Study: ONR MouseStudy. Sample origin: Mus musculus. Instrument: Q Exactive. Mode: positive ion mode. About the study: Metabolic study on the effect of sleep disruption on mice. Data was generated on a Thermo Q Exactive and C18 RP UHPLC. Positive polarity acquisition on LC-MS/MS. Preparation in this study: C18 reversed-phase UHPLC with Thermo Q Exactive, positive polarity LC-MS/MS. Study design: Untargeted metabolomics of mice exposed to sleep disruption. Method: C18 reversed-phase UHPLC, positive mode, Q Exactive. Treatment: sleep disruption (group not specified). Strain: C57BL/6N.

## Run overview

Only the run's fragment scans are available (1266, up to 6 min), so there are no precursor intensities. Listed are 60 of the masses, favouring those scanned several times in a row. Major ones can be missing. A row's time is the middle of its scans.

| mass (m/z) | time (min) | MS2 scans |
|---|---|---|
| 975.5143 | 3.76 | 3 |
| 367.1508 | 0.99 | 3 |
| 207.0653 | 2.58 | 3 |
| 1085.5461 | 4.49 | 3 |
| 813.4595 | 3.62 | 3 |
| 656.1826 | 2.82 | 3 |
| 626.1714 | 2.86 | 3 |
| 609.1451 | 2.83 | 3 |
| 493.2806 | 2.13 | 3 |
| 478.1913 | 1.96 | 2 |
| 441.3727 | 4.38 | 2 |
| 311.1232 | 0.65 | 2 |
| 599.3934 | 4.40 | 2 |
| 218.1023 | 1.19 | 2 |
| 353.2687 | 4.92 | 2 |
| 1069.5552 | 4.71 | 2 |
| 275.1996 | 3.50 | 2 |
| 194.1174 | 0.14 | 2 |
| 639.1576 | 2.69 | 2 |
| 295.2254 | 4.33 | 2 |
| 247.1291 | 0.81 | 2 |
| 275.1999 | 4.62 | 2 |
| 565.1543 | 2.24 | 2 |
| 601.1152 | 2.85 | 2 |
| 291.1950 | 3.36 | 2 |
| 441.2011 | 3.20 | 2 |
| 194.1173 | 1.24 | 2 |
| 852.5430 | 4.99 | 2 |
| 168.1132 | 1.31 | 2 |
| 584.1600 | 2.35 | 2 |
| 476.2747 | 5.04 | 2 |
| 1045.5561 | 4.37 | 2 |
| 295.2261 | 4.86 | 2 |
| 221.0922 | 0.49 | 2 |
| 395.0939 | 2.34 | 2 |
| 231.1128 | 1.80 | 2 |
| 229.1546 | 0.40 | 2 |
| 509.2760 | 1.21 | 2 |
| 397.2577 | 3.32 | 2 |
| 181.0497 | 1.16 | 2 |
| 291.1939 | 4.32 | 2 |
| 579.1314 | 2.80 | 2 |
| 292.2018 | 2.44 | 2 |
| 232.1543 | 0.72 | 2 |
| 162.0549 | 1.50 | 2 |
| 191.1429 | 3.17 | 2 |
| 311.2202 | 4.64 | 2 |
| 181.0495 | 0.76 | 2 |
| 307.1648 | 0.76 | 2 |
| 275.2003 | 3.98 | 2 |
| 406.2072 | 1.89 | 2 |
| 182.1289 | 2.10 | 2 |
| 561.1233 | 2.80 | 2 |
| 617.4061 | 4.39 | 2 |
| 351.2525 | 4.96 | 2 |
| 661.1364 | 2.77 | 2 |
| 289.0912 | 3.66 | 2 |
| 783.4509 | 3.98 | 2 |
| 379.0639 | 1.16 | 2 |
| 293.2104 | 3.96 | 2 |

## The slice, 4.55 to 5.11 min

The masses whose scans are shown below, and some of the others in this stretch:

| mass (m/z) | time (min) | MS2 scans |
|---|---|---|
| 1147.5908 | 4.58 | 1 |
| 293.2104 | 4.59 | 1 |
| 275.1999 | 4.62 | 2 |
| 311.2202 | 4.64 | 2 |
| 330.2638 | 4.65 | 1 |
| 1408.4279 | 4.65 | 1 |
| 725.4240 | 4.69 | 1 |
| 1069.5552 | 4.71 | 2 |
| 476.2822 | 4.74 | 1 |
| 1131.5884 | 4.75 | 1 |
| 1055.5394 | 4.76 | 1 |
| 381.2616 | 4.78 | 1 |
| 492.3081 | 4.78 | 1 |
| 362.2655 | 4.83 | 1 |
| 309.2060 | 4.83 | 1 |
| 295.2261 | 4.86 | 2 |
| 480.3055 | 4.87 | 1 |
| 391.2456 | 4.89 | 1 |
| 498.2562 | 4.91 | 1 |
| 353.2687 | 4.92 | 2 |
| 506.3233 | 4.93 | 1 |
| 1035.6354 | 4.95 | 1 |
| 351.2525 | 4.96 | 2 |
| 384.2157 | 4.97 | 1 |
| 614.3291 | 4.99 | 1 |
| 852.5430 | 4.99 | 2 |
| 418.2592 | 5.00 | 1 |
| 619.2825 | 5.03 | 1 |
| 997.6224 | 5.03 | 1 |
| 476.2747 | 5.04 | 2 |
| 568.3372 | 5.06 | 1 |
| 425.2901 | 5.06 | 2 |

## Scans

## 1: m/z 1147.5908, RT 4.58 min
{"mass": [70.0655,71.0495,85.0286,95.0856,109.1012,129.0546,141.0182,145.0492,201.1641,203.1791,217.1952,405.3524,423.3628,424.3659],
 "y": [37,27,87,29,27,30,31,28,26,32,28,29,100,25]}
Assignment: Low-mass fragments fit 109.1012 C8H13+, 95.0856 C7H11+, 85.0286 C4H5O2+, 71.0495 C4H7O+, 70.0655 C4H8N+. Possible markers: 70.0655 (proline immonium).

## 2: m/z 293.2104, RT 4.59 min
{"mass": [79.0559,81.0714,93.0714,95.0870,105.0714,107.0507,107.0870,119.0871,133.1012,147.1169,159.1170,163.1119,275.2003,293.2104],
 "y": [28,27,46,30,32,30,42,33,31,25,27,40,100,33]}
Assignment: Likely formula C18H28O3 ([M+H]+, ion C18H29O3+).
Assigned peaks:
  133.1012 C10H13+
  147.1169 C11H15+
  159.1170 C12H15+
  163.1119 C11H15O+
  275.2003 C18H27O2+ (H2O lost)
  293.2104 C18H29O3+ precursor

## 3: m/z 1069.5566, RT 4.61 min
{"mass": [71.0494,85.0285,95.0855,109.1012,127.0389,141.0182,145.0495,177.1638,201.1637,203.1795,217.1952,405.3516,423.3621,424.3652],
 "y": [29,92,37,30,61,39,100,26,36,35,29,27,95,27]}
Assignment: [M+H]+ of C54H84O21; probably Soyasaponin bg, CC1=C(O)C(=O)CC(OC2CC(C)(C)CC3C4=CCC5C6(C)CCC(OC7OC(C(=O)O)C(O)C(O)C7OC7OC(CO)C(O)C(O)C7OC7OC(C)C(O)C(O)C7O)C(C)(CO)C6CCC5(C)C4(C)CCC23C)O1 or a near isomer.
Assigned peaks:
  71.0494 C4H7O+
  85.0285 C4H5O2+
  95.0855 C7H11+
  109.1012 C8H13+
  127.0389 C6H7O3+
  141.0182 C6H5O4+
  145.0495 C6H9O4+
  177.1638 C13H21+
  201.1637 C15H21+
  203.1795 C15H23+
  217.1952 C16H25+
  405.3516 C30H45+
  423.3621 C30H47O+
Ranked candidates:
  Soyasaponin bg, CC1=C(O)C(=O)CC(OC2CC(C)(C)CC3C4=CCC5C6(C)CCC(OC7OC(C(=O)O)C(O)C(O)C7OC7OC(CO)C(O)C(O)C7OC7OC(C)C(O)C(O)C7O)C(C)(CO)C6CCC5(C)C4(C)CCC23C)O1 as [M+H]+ (21%)
  Primulic acid, CC1OC(OC2C(OC3CCC4(C)C(CCC5(C)C4CC=C4C6CC(C)(C)CCC6(CO)C(O)CC45C)C3(C)C)OC(C(=O)O)C(OC3OC(COC4OC(CO)C(O)C(O)C4O)C(O)C(O)C3O)C2O)C(O)C(O)C1O as [M+H-2H2O]+ (3%)
  something else (76%)

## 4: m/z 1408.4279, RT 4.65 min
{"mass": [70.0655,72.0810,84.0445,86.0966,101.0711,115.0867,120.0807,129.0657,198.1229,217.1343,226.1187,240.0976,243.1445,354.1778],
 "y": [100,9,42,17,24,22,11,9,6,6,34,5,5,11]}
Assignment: Low-mass fragments fit 129.0657 C5H9N2O2+, 120.0807 C8H10N+, 115.0867 C5H11N2O+, 101.0711 C4H9N2O+, 86.0966 C5H12N+, 84.0445 C4H6NO+, 72.0810 C4H10N+, 70.0655 C4H8N+. Possible markers: 86.0966 (leucine or isoleucine immonium), 84.0445 (glutamate or glutamine fragment), 70.0655 (proline immonium).

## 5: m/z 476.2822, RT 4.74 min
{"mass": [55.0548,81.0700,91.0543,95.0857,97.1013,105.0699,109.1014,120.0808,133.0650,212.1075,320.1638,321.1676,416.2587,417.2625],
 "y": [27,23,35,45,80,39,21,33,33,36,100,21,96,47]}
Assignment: Low-mass fragments fit 120.0808 C8H10N+, 109.1014 C8H13+, 105.0699 C8H9+, 97.1013 C7H13+, 95.0857 C7H11+, 91.0543 C7H7+, 81.0700 C6H9+, 55.0548 C4H7+. Possible markers: 120.0808 (phenylalanine immonium), 91.0543 (benzyl or tropylium).

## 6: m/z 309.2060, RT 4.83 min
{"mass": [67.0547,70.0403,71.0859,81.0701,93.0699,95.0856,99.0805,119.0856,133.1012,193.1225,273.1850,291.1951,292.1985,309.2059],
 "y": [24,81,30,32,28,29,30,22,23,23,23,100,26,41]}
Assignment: Tentatively the lipid FA 18:4;O2 (C18H28O4, [M+H]+).
Assigned peaks:
  67.0547 C5H7+
  71.0859 C5H11+
  81.0701 C6H9+
  93.0699 C7H9+
  95.0856 C7H11+
  99.0805 C6H11O+
  119.0856 C9H11+
  133.1012 C10H13+
  193.1225 C12H17O2+
  273.1850 C18H25O2+ (2 H2O lost)
  291.1951 C18H27O3+ (H2O lost)
  309.2059 C18H29O4+ precursor

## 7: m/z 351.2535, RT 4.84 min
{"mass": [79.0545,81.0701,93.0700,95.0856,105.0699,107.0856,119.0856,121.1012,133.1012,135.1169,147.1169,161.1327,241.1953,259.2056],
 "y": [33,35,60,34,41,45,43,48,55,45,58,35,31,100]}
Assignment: Likely formula C21H34O4 ([M+H]+, ion C21H35O4+).
Assigned peaks:
  79.0545 C6H7+
  81.0701 C6H9+
  93.0700 C7H9+
  95.0856 C7H11+
  105.0699 C8H9+
  107.0856 C8H11+
  119.0856 C9H11+
  121.1012 C9H13+
  133.1012 C10H13+
  135.1169 C10H15+
  147.1169 C11H15+
  161.1327 C12H17+
  241.1953 C18H25+
  259.2056 C18H27O+ (C3H8O3 lost)

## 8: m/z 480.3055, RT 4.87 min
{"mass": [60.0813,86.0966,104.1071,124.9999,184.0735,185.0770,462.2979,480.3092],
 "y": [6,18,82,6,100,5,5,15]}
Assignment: Tentatively the lipid LPC 15:1 (C23H46NO7P, [M+H]+).
Assigned peaks:
  60.0813 C3H10N+
  86.0966 C5H12N+
  104.1071 C5H14NO+
  124.9999 C2H6O4P+
  184.0735 C5H15NO4P+
  462.2979 C23H45NO6P+ (H2O lost)
  480.3092 C23H47NO7P+ precursor

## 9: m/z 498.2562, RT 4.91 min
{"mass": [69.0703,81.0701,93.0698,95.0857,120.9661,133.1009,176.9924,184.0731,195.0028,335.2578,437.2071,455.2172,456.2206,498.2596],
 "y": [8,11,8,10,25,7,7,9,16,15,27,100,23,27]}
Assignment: Tentatively the lipid LPE 18:3 (C23H42NO7P, [M+Na]+).
Assigned peaks:
  69.0703 C5H9+
  81.0701 C6H9+
  93.0698 C7H9+
  95.0857 C7H11+
  133.1009 C10H13+
  176.9924 C3H7NaO5P+
  195.0028 C3H9NaO6P+
  335.2578 C21H35O3+
  437.2071 C21H35NaO6P+ (C2H7NO lost)
  455.2172 C21H37NaO7P+ (C2H5N lost)
  498.2596 C23H42NNaO7P+ precursor

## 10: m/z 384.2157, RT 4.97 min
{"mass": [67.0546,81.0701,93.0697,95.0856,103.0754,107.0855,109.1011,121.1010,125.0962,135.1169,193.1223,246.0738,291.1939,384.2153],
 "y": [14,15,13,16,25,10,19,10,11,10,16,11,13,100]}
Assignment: Tentative formulas, best first: C23H30NO4+ 0.56. Top candidate: [M+H]+ of C23H29NO4. Under C23H30NO4+: assigned ions: 291.1939 C18H27O3+, 193.1223 C12H17O2+, 135.1169 C10H15+, 125.0962 C8H13O+, 121.1010 C9H13+, 109.1011 C8H13+, 107.0855 C8H11+, 103.0754 C5H11O2+, 95.0856 C7H11+, 93.0697 C7H9+, 81.0701 C6H9+, 67.0546 C5H7+.

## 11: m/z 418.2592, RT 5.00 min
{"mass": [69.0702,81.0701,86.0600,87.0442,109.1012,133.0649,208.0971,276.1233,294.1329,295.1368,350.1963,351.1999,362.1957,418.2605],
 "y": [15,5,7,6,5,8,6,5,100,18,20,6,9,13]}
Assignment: Neutral losses: C5H8 to 350.1963. Tentative formulas, best first: C24H36NO5+ 0.66. Under C24H36NO5+: fragments: 362.1957 C20H28NO5+, 350.1963 C19H28NO5+, 294.1329 C15H20NO5+, 276.1233 C15H18NO4+, 208.0971 C11H14NO3+, 133.0649 C9H9O+, 109.1012 C8H13+, 87.0442 C4H7O2+, 81.0701 C6H9+, 69.0702 C5H9+.

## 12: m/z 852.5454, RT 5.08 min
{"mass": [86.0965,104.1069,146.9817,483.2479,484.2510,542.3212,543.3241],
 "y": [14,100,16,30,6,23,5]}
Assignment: Low-mass fragments fit 104.1069 C5H14NO+, 86.0965 C5H12N+. Possible markers: 104.1069 (choline).

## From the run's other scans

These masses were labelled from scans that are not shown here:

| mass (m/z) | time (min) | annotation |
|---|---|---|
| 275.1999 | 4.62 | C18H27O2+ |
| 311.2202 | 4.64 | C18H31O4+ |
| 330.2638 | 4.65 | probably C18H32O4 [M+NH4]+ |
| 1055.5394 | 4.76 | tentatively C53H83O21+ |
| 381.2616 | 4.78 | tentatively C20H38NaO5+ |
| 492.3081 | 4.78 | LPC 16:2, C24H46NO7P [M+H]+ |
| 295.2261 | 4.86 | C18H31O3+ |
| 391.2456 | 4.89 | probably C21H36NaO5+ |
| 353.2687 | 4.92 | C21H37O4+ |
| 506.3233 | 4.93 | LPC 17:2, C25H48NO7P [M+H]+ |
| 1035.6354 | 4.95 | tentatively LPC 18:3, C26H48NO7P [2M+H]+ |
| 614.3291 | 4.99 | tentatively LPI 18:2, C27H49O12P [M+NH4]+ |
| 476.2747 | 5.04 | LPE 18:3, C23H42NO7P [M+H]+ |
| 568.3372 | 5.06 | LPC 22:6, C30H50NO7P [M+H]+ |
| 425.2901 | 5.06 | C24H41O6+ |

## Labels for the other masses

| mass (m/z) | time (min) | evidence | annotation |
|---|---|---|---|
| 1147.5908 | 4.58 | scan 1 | unlabelled |
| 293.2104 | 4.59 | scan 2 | probably C18H28O3 [M+H]+ |
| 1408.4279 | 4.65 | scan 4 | unlabelled |
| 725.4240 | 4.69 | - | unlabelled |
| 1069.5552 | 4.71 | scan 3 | likely Soyasaponin bg or an isomer, C54H84O21 [M+H]+ |
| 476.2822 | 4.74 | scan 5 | unlabelled |
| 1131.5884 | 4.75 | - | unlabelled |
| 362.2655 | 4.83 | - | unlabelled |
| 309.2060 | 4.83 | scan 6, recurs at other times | tentatively FA 18:4;O2, C18H28O4 [M+H]+ (perhaps background, or a peak's tail) |
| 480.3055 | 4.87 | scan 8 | tentatively LPC 15:1, C23H46NO7P [M+H]+ |
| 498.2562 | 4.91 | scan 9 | tentatively LPE 18:3, C23H42NO7P [M+Na]+ |
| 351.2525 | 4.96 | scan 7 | probably C21H34O4 [M+H]+ |
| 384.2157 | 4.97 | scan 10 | unlabelled |
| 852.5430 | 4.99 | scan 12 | unlabelled |
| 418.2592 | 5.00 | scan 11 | unlabelled |
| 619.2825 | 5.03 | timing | probably [M+Na]+ of the molecule that gives 614.3291 (tentatively LPI 18:2) |
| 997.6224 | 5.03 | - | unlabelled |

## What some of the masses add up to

- At 4.99 min, 2 masses probably come from one molecule, tentatively LPI 18:2 (C27H49O12P): 614.3291 [M+NH4]+ and 619.2825 [M+Na]+.